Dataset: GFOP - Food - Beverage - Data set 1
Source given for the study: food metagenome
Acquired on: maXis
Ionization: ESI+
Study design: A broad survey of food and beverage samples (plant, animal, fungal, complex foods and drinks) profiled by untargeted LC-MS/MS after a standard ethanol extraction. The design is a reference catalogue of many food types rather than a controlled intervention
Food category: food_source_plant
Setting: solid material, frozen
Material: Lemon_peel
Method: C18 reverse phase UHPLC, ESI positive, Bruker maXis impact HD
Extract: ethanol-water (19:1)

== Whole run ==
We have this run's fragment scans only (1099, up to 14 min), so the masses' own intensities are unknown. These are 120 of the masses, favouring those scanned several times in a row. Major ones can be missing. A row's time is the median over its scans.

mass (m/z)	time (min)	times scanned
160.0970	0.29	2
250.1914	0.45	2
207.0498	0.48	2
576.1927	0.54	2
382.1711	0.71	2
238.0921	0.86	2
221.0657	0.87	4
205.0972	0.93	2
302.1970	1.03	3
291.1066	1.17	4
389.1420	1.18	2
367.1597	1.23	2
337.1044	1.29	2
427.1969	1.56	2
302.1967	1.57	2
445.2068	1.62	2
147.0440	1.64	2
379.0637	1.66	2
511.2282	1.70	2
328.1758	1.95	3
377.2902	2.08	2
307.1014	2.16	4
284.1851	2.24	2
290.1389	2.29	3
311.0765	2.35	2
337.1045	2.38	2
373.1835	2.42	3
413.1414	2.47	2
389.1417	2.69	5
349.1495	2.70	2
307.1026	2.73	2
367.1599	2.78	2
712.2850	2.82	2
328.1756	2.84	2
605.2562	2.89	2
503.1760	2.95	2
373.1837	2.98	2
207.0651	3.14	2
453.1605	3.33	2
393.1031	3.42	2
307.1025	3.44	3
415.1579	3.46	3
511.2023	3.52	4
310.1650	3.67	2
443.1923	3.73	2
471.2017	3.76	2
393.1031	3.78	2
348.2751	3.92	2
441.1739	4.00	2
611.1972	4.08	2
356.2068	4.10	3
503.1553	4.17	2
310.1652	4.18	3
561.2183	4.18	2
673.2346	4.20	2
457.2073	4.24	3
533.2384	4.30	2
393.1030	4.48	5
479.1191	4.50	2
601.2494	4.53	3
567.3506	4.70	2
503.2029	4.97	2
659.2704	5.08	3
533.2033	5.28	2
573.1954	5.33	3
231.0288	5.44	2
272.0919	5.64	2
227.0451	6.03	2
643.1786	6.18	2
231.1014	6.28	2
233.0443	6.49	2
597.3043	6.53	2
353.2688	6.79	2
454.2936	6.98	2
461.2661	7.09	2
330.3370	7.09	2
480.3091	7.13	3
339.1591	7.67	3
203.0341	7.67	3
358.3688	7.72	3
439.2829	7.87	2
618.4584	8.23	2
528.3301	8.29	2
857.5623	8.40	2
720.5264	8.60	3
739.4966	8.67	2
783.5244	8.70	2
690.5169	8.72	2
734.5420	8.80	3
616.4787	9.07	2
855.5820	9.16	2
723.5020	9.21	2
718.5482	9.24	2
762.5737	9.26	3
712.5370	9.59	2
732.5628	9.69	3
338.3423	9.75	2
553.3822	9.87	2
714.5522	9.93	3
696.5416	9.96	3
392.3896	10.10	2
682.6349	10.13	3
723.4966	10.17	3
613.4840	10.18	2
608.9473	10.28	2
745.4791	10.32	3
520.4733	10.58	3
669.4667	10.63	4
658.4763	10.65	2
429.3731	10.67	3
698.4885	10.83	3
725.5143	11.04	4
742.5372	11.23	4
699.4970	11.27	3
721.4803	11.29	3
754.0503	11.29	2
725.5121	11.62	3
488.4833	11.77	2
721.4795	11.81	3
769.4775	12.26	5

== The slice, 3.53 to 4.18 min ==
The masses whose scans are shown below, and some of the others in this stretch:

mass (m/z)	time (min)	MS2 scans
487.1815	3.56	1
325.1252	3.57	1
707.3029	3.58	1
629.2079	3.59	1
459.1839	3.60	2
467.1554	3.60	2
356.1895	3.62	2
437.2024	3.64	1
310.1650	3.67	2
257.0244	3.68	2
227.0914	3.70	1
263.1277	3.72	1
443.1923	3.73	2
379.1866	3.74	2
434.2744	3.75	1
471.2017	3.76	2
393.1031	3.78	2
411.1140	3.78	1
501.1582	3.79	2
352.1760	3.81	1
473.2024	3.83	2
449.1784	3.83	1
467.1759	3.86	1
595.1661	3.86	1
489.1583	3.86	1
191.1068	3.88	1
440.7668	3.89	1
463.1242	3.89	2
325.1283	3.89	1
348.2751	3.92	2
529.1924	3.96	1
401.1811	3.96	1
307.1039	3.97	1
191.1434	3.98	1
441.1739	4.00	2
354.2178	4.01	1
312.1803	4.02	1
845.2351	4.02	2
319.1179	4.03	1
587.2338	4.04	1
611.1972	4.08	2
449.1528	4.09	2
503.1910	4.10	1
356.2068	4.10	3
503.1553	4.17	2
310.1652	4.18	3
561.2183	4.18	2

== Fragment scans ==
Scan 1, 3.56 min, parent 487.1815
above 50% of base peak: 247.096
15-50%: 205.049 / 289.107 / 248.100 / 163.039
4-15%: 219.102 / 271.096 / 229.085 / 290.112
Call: C22H31O12+; most likely C22H30O12 as [M+H]+. No structure assigned. (p = 0.82).
Chance of each structure for C22H30O12 [M+H]+:
- CC(C)(O)CC(O)Oc1c(CCC(=O)O)c(OC2OC(CO)C(O)C(O)C2O)cc2occc12 0.12
- CC(C)(O)C(O)COc1c(OC2OC(CO)C(O)C(O)C2O)c(CCC(=O)O)cc2ccoc12 (in silico) 0.06
- not listed 0.82
Assigned peaks:
- 163.039 C9H7O3+
- 205.049 C11H9O4+
- 219.102 C13H15O3+
- 229.085 C14H13O3+
- 247.096 C14H15O4+
- 289.107 C16H17O5+ (loss of C6H14O7)

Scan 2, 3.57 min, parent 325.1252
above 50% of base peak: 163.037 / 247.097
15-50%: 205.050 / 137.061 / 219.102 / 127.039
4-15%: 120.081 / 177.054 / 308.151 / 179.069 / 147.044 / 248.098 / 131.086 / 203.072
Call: Low-mass fragments fit 131.086 C10H11+, 127.039 C6H7O3+, 120.081 C8H10N+. No confident formula. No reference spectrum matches.

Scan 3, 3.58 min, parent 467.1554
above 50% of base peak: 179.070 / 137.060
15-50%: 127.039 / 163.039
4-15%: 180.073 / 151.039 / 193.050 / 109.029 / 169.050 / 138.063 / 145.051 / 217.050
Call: C22H27O11+; most likely C22H26O11 as [M+H]+. No structure assigned. (p = 0.78).
Assigned peaks:
- 109.029 C6H5O2+
- 127.039 C6H7O3+
- 137.060 C8H9O2+
- 151.039 C8H7O3+
- 163.039 C9H7O3+
- 169.050 C8H9O4+
- 179.070 C10H11O3+
- 193.050 C10H9O4+
- 217.050 C12H9O4+

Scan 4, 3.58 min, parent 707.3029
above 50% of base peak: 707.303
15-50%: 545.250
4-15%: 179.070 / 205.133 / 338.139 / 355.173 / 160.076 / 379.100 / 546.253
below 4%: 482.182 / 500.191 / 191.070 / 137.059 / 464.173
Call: Losses from the precursor: C6H10O5 to 545.250. No confident formula. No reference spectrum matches.

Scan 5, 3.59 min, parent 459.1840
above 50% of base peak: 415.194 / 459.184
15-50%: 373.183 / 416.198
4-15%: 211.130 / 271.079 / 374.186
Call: C19H32NaO11+; most likely C19H32O11 as [M+Na]+. No structure assigned. (p = 0.92).
Assigned peaks:
- 211.130 C10H20NaO3+
- 271.079 C10H16NaO7+ (loss of C9H16O4)
- 373.183 C16H30NaO8+ (loss of C3H2O3)
- 415.194 C18H32NaO9+ (loss of CO2)
- 459.184 C19H32NaO11+ precursor

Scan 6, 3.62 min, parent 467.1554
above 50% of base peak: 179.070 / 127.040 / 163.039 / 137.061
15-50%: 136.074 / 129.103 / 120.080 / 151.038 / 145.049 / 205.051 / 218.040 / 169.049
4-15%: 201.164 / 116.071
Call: Low-mass fragments fit 127.040 C6H7O3+, 120.080 C8H10N+, 116.071 C5H10NO2+. No confident formula. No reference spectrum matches.

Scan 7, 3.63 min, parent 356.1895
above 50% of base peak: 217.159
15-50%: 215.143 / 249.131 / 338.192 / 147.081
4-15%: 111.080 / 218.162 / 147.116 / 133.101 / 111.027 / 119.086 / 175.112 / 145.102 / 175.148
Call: Composition C18H30NO4S+; not identified further. (p = 0.93).
Assigned peaks:
- 111.027 C6H7S+
- 111.080 C7H11O+
- 119.086 C9H11+
- 133.101 C10H13+
- 145.102 C11H13+
- 147.081 C10H11O+
- 147.116 C11H15+
- 175.112 C12H15O+ (loss of C6H15NO3S)
- 175.148 C13H19+ (loss of C5H11NO4S)
- 215.143 C15H19O+
- 217.159 C15H21O+ (loss of C3H9NO3S)
- 249.131 C15H21OS+ (loss of C3H9NO3)

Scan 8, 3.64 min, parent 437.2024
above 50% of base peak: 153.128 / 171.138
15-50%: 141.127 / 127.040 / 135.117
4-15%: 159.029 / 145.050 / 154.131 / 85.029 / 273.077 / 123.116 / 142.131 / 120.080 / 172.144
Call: Comes out with scan 5, and the two masses fit one molecule, C19H32O11, as [M+Na]+ there and [M+H]+ here. The ion is then C19H33O11+.
Assigned peaks:
- 85.029 C4H5O2+
- 123.116 C9H15+
- 127.040 C6H7O3+
- 135.117 C10H15+
- 141.127 C9H17O+
- 145.050 C6H9O4+
- 153.128 C10H17O+
- 159.029 C6H7O5+
- 171.138 C10H19O2+

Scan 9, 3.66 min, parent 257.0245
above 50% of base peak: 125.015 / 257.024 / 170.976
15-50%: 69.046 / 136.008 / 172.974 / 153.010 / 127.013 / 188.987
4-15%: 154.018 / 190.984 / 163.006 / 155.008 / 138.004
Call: Tentatively 1-(2,4-dichlorophenyl)-2-imidazol-1-ylethanol, OC(Cn1ccnc1)c1ccc(Cl)cc1Cl (C11H10Cl2N2O, [M+H]+). (p = 0.68). Likely class: Benzene and substituted derivatives.
Chance of each structure for C11H10Cl2N2O [M+H]+:
- 1-(2,4-dichlorophenyl)-2-imidazol-1-ylethanol, OC(Cn1ccnc1)c1ccc(Cl)cc1Cl 0.68
- not listed 0.32
Assigned peaks:
- 125.015 C7H6Cl+ (loss of C4H5ClN2O)
- 136.008 C8H5Cl+•
- 153.010 C8H6ClO+ (loss of C3H5ClN2)
- 154.018 C8H7ClO+•
- 163.006 C8H4ClN2+ (loss of C3H7ClO)
- 170.976 C8H5Cl2+ (loss of C3H6N2O)
- 188.987 C8H7Cl2O+ (loss of C3H4N2)
- 257.024 C11H11Cl2N2O+ precursor

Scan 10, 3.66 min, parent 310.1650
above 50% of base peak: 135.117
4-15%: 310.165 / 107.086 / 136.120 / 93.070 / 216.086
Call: Tentative composition C16H24NO5+. (p = 0.53).
Assigned peaks:
- 93.070 C7H9+
- 107.086 C8H11+
- 135.117 C10H15+ (loss of C6H9NO5)
- 216.086 C9H14NO5+ (loss of C7H10)
- 310.165 C16H24NO5+ precursor

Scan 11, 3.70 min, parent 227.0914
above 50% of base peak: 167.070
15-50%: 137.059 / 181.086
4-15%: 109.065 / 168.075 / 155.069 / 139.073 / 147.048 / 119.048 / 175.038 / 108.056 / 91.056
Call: C11H15O5+; most likely C11H14O5 as [M+H]+. No structure assigned. (p = 0.86).
Assigned peaks:
- 109.065 C7H9O+ (loss of C4H6O4)
- 167.070 C9H11O3+ (loss of C2H4O2)
- 181.086 C10H13O3+ (loss of CH2O2)

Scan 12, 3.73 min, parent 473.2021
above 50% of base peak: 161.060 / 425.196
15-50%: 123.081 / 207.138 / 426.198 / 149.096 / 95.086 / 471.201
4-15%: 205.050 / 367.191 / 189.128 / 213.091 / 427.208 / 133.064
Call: C22H33O11+; most likely C22H32O11 as [M+H]+. No structure assigned. This scan alone may not settle the call. (p = 0.85).
Assigned peaks:
- 95.086 C7H11+
- 123.081 C8H11O+
- 133.064 C9H9O+
- 149.096 C10H13O+
- 161.060 C10H9O2+
- 189.128 C13H17O+
- 205.050 C11H9O4+
- 207.138 C13H19O2+
- 213.091 C14H13O2+

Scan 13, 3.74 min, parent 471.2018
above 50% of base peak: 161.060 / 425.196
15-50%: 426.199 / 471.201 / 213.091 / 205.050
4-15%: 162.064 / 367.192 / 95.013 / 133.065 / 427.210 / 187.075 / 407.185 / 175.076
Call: Formula C26H30O8, ion [M+H]+. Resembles Limonin (CC1(C)OC2CC(=O)OCC23C1CC(=O)C1(C)C3CCC2(C)C(c3ccoc3)OC(=O)C3OC321) but not peak for peak; possibly an isomer. (Prenol lipids).
Assigned peaks:
- 95.013 C5H3O2+
- 133.065 C9H9O+
- 161.060 C10H9O2+
- 175.076 C11H11O2+
- 187.075 C12H11O2+
- 205.050 C11H9O4+
- 213.091 C14H13O2+
- 367.192 C23H27O4+ (loss of C3H4O4)
- 407.185 C25H27O5+ (loss of CH2O2 + H2O)
- 425.196 C25H29O6+ (loss of CH2O2)
- 471.201 C26H31O8+ precursor

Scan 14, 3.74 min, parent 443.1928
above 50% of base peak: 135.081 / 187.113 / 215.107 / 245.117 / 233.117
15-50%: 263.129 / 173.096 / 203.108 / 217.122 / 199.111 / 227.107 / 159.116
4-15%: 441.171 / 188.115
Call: C21H31O10+; most likely C21H30O10 as [M+H]+. No structure assigned. (p = 0.98). Likely class: Prenol lipids.
Chance of each structure for C21H30O10 [M+H]+:
- CC(C=CC1(O)C(C)=CC(=O)CC1(C)COC1OC(CO)C(O)C(O)C1O)=CC(=O)O 0.08
- CC(C=CC1(O)C(COC2OC(CO)C(O)C(O)C2O)=CC(=O)CC1(C)C)=CC(=O)O 0.05
- not listed 0.87
Assigned peaks:
- 135.081 C9H11O+
- 159.116 C12H15+
- 173.096 C12H13O+
- 215.107 C14H15O2+
- 217.122 C14H17O2+
- 227.107 C15H15O2+
- 233.117 C14H17O3+
- 245.117 C15H17O3+ (loss of C6H14O7)
- 263.129 C15H19O4+ (loss of C6H12O6)

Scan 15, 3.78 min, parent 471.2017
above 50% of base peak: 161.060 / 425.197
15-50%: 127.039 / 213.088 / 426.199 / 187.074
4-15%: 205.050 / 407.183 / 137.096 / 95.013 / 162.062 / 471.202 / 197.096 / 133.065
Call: Limonin, CC1(C)OC2CC(=O)OCC23C1CC(=O)C1(C)C3CCC2(C)C(c3ccoc3)OC(=O)C3OC321 or a close isomer (C26H30O8, [M+H]+). (p = 0.91).
Chance of each structure for C26H30O8 [M+H]+:
- Limonin, CC1(C)OC2CC(=O)OCC23C1CC(=O)C1(C)C3CCC2(C)C(c3ccoc3)OC(=O)C3OC321 0.46
- not listed 0.54
Assigned peaks:
- 95.013 C5H3O2+
- 127.039 C6H7O3+
- 133.065 C9H9O+
- 137.096 C9H13O+
- 161.060 C10H9O2+
- 197.096 C14H13O+
- 205.050 C11H9O4+
- 425.197 C25H29O6+ (loss of CH2O2)
- 471.202 C26H31O8+ precursor

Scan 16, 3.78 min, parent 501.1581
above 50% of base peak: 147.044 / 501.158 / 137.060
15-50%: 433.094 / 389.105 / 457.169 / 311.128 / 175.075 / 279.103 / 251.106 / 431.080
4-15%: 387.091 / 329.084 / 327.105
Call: C20H30NaO13+; most likely C20H30O13 as [M+Na]+. No structure assigned. This scan alone may not settle the call. (p = 0.80).
Assigned peaks:
- 137.060 C8H9O2+
- 147.044 C9H7O2+
- 175.075 C11H11O2+
- 251.106 C17H15O2+
- 279.103 C18H15O3+
- 311.128 C19H19O4+
- 327.105 C13H20NaO8+ (loss of C7H10O5)
- 329.084 C12H18NaO9+ (loss of C8H12O4)
- 387.091 C14H20NaO11+ (loss of C6H10O2)
- 389.105 C14H22NaO11+ (loss of C6H8O2)
- 431.080 C15H20NaO13+ (loss of C5H10)
- 433.094 C15H22NaO13+ (loss of C5H8)
- 457.169 C19H30NaO11+ (loss of CO2)
- 501.158 C20H30NaO13+ precursor

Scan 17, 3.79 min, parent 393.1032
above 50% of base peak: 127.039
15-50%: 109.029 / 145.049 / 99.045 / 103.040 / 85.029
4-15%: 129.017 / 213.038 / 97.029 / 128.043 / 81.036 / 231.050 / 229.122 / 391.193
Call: Composition C15H21O12+; not identified further. (p = 0.98).
Assigned peaks:
- 97.029 C5H5O2+
- 99.045 C5H7O2+
- 103.040 C4H7O3+
- 109.029 C6H5O2+
- 127.039 C6H7O3+
- 145.049 C6H9O4+
- 231.050 C9H11O7+ (loss of C6H10O5)

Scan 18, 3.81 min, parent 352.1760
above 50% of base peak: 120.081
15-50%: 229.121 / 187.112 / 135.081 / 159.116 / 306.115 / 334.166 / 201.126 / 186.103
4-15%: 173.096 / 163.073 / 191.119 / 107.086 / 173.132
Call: Tentative composition C18H26NO6+. (p = 0.66).
Chance of each structure for C18H25NO6 [M+H]+:
- Retrorsine, CC=C1CC(C)C(O)(CO)C(=O)OCC2=CCN3CCC(OC1=O)C23 0.26
- not listed 0.74
Assigned peaks:
- 107.086 C8H11+
- 120.081 C8H10N+
- 135.081 C9H11O+
- 159.116 C12H15+ (loss of C6H11NO6)
- 173.096 C12H13O+ (loss of C6H13NO5)
- 186.103 C13H14O+•
- 187.112 C13H15O+ (loss of C5H11NO5)
- 334.166 C18H24NO5+ (loss of H2O)

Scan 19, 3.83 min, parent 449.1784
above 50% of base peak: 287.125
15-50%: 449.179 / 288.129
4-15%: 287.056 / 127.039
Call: C21H30NaO9+; most likely C21H30O9 as [M+Na]+. No structure assigned. (p = 0.91).
Assigned peaks:
- 127.039 C6H7O3+
- 287.125 C15H20NaO4+ (loss of C6H10O5)
- 449.179 C21H30NaO9+ precursor

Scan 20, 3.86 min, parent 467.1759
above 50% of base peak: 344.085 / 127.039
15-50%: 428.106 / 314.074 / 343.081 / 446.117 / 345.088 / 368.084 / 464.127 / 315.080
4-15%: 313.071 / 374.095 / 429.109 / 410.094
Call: Tentative composition C19H31O13+. This scan alone may not settle the call. Much of the strong signal is not assigned to this ion.

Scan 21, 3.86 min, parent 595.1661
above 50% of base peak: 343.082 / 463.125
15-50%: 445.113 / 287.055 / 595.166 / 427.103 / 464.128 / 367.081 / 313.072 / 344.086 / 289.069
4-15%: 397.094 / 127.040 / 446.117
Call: Composition C27H31O15+; not identified further. (p = 1.00). Likely class: Flavonoids.
Assigned peaks:
- 127.040 C6H7O3+
- 287.055 C15H11O6+
- 313.072 C17H13O6+
- 343.082 C18H15O7+
- 367.081 C20H15O7+
- 427.103 C22H19O9+ (loss of C5H12O6)
- 445.113 C22H21O10+ (loss of C5H10O5)
- 463.125 C22H23O11+ (loss of C5H8O4)
- 595.166 C27H31O15+ precursor

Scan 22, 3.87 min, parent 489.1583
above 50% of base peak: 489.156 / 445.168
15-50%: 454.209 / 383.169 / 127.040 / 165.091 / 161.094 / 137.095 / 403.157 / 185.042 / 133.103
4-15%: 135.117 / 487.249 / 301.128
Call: C19H30NaO13+; most likely C19H30O13 as [M+Na]+. No structure assigned. This ion alone may not settle the call. (p = 0.70).
Assigned peaks:
- 127.040 C6H7O3+
- 135.117 C10H15+
- 161.094 C9H14NaO+
- 165.091 C10H13O2+
- 185.042 C6H10NaO5+
- 301.128 C14H21O7+ (loss of C5H9NaO6)
- 383.169 C17H28NaO8+ (loss of C2H2O5)
- 403.157 C16H28NaO10+ (loss of C3H2O3)
- 445.168 C18H30NaO11+ (loss of CO2)
- 489.156 C19H30NaO13+ precursor

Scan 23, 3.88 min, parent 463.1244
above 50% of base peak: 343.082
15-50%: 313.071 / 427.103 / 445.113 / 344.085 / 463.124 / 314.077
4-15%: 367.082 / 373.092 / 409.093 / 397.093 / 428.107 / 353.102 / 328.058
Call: Level 3: C22H22O11 | [M+H]+ | Scoparin or isomer | COc1cc(-c2cc(=O)c3c(O)cc(O)c(C4OC(CO)C(O)C(O)C4O)c3o2)ccc1O The spectrum does not separate it from Isoscoparin (COc1cc(-c2cc(=O)c3c(O)c(C4OC(CO)C(O)C(O)C4O)c(O)cc3o2)ccc1O). Compound class: Flavonoids.
Assigned peaks:
- 313.071 C17H13O6+ (loss of C5H10O5)
- 343.082 C18H15O7+ (loss of C4H8O4)
- 353.102 C20H17O6+ (loss of C2H6O5)
- 367.082 C20H15O7+
- 373.092 C19H17O8+ (loss of C3H6O3)
- 397.093 C21H17O8+
- 409.093 C22H17O8+ (loss of 3 H2O)
- 427.103 C22H19O9+ (loss of 2 H2O)
- 445.113 C22H21O10+ (loss of H2O)
- 463.124 C22H23O11+ precursor

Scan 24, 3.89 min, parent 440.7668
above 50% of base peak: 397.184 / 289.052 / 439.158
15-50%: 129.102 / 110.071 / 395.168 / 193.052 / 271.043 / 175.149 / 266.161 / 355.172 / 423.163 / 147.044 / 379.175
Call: Low-mass fragments fit 110.071 C5H8N3+. No confident formula. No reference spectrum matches.

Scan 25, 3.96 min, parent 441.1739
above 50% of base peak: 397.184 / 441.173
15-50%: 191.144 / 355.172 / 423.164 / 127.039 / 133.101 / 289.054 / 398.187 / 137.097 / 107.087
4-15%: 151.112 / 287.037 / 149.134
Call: C19H30NaO10+; most likely C19H30O10 as [M+Na]+. No structure assigned. (p = 0.89).
Assigned peaks:
- 127.039 C6H7O3+
- 133.101 C10H13+
- 137.097 C9H13O+
- 151.112 C10H15O+
- 191.144 C13H19O+
- 287.037 C9H12NaO9+ (loss of C10H18O)
- 289.054 C9H14NaO9+ (loss of C10H16O)
- 355.172 C16H28NaO7+ (loss of C3H2O3)
- 397.184 C18H30NaO8+ (loss of CO2)
- 423.164 C19H28NaO9+ (loss of H2O)
- 441.173 C19H30NaO10+ precursor

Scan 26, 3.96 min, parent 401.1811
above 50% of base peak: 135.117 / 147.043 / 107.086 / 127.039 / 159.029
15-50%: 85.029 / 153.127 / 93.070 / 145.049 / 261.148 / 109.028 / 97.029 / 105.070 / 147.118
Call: Low-mass fragments fit 159.029 C6H7O5+, 135.117 C10H15+, 127.039 C6H7O3+, 109.028 C6H5O2+, 107.086 C8H11+, 105.070 C8H9+, 97.029 C5H5O2+, 93.070 C7H9+, 85.029 C4H5O2+. No confident formula. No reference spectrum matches.

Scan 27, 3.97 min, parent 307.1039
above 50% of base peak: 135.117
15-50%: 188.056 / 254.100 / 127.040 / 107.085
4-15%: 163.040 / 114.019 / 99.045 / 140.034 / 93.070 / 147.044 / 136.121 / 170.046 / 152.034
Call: Tentative composition C12H19O9+. (p = 0.67).
Assigned peaks:
- 93.070 C7H9+
- 99.045 C5H7O2+
- 107.085 C8H11+
- 127.040 C6H7O3+ (loss of C6H12O6)
- 147.044 C9H7O2+
- 163.040 C9H7O3+

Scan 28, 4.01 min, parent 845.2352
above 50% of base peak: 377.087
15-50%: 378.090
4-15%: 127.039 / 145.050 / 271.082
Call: Composition C36H45O23+; not identified further. (p = 0.99).
Assigned peaks:
- 127.039 C6H7O3+
- 145.050 C6H9O4+
- 271.082 C12H15O7+
- 377.087 C18H17O9+

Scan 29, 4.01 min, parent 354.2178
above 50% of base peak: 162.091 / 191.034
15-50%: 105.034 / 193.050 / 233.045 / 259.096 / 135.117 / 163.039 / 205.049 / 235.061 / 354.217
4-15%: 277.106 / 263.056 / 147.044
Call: C21H28N3O2+; most likely C21H27N3O2 as [M+H]+. No structure assigned. Much of the strong signal is not assigned to this ion.

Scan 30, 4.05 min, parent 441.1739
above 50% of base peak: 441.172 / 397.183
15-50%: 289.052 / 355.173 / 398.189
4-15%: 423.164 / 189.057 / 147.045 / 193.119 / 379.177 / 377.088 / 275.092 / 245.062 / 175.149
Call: C19H30NaO10+; most likely C19H30O10 as [M+Na]+. No structure assigned. (p = 0.93).
Assigned peaks:
- 147.045 C9H7O2+
- 175.149 C13H19+
- 245.062 C8H14NaO7+ (loss of C11H16O3)
- 289.052 C9H14NaO9+ (loss of C10H16O)
- 355.173 C16H28NaO7+ (loss of C3H2O3)
- 397.183 C18H30NaO8+ (loss of CO2)
- 423.164 C19H28NaO9+ (loss of H2O)
- 441.172 C19H30NaO10+ precursor

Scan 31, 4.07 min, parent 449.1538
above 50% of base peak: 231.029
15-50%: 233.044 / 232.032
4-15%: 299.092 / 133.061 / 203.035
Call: No confident formula. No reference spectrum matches.

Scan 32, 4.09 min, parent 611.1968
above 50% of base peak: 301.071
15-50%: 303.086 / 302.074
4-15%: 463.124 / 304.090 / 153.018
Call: [M+H]+ of C28H34O15; probably Hesperidin, COc1ccc(C2CC(=O)c3c(O)cc(OC4OC(COC5OC(C)C(O)C(O)C5O)C(O)C(O)C4O)cc3O2)cc1O or a near isomer. (p = 0.88). Likely class: Flavonoids.
Chance of each structure for C28H34O15 [M+H]+:
- Hesperidin, COc1ccc(C2CC(=O)c3c(O)cc(OC4OC(COC5OC(C)C(O)C(O)C5O)C(O)C(O)C4O)cc3O2)cc1O 0.43
- Neohesperidin, COc1ccc(C2CC(=O)c3c(O)cc(OC4OC(CO)C(O)C(O)C4OC4OC(C)C(O)C(O)C4O)cc3O2)cc1O 0.11
- not listed 0.46
Assigned peaks:
- 153.018 C7H5O4+
- 301.071 C16H13O6+
- 303.086 C16H15O6+
- 463.124 C22H23O11+ (loss of C6H12O4)

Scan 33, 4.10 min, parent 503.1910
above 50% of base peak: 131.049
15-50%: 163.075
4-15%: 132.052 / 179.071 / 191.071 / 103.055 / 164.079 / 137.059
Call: Tentative composition C26H31O10+. (p = 0.76).
Assigned peaks:
- 103.055 C8H7+
- 131.049 C9H7O+
- 137.059 C8H9O2+
- 163.075 C10H11O2+
- 179.071 C10H11O3+
- 191.071 C11H11O3+

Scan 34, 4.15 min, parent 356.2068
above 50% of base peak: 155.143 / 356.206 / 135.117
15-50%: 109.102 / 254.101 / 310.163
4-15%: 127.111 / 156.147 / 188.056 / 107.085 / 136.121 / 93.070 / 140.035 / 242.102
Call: Composition C18H30NO6+; not identified further. (p = 0.96). Likely class: Carboxylic acids and derivatives. This scan alone may not settle the call.
Assigned peaks:
- 93.070 C7H9+
- 107.085 C8H11+
- 109.102 C8H13+
- 135.117 C10H15+
- 140.035 C6H6NO3+
- 155.143 C10H19O+
- 188.056 C7H10NO5+ (loss of C11H20O)
- 242.102 C11H16NO5+ (loss of C7H14O)
- 356.206 C18H30NO6+ precursor

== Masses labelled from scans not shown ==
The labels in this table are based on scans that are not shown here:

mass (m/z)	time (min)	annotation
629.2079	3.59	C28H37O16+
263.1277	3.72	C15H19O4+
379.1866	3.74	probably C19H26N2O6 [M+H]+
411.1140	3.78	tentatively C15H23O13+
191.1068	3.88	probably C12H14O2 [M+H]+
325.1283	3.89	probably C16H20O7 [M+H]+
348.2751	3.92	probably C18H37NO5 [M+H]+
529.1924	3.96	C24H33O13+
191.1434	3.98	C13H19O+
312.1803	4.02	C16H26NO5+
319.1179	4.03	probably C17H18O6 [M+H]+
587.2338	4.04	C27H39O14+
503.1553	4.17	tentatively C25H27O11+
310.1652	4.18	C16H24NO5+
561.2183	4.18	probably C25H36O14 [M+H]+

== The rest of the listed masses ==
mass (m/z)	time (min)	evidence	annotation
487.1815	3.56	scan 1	probably C22H30O12 [M+H]+
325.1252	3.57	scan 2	unknown
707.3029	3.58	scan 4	unknown
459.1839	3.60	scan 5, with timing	probably [M+Na]+ of the molecule that gives 437.2024 (C19H32O11)
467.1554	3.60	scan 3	probably C22H26O11 [M+H]+
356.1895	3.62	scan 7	C18H30NO4S+
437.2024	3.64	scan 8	probably C19H32O11 [M+H]+
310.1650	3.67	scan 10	tentatively C16H24NO5+
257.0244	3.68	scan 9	tentatively 1-(2,4-dichlorophenyl)-2-imidazol-1-ylethanol, C11H10Cl2N2O [M+H]+
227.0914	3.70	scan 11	probably C11H14O5 [M+H]+
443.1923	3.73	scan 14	probably C21H30O10 [M+H]+
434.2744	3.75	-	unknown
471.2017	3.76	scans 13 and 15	Limonin or an isomer, C26H30O8 [M+H]+
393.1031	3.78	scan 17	C15H21O12+
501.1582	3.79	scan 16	probably C20H30O13 [M+Na]+
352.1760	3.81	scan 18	tentatively C18H26NO6+
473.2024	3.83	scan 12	probably C22H32O11 [M+H]+
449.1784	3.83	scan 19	probably C21H30O9 [M+Na]+
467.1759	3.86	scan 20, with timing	probably [M+H]+ of the molecule that gives 489.1583 (C19H30O13)
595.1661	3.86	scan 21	C27H31O15+
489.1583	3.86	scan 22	probably C19H30O13 [M+Na]+
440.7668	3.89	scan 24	unknown
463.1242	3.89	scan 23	tentatively Scoparin or an isomer, C22H22O11 [M+H]+
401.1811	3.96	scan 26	unknown
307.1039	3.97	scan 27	tentatively C12H19O9+
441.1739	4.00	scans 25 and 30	probably C19H30O10 [M+Na]+
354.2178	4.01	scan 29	probably C21H27N3O2 [M+H]+ (the spectrum may be mixed)
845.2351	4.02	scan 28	C36H45O23+
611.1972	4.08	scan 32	likely Hesperidin or an isomer, C28H34O15 [M+H]+
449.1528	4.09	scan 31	unknown
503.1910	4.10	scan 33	tentatively C26H31O10+
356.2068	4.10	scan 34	probably C18H30NO6+

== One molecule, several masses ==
- At 3.64 min, 2 masses probably come from one molecule, C19H32O11: 437.2024 [M+H]+ and 459.1839 [M+Na]+.
- At 3.86 min, 2 masses probably come from one molecule, C19H30O13: 489.1583 [M+Na]+ and 467.1759 [M+H]+.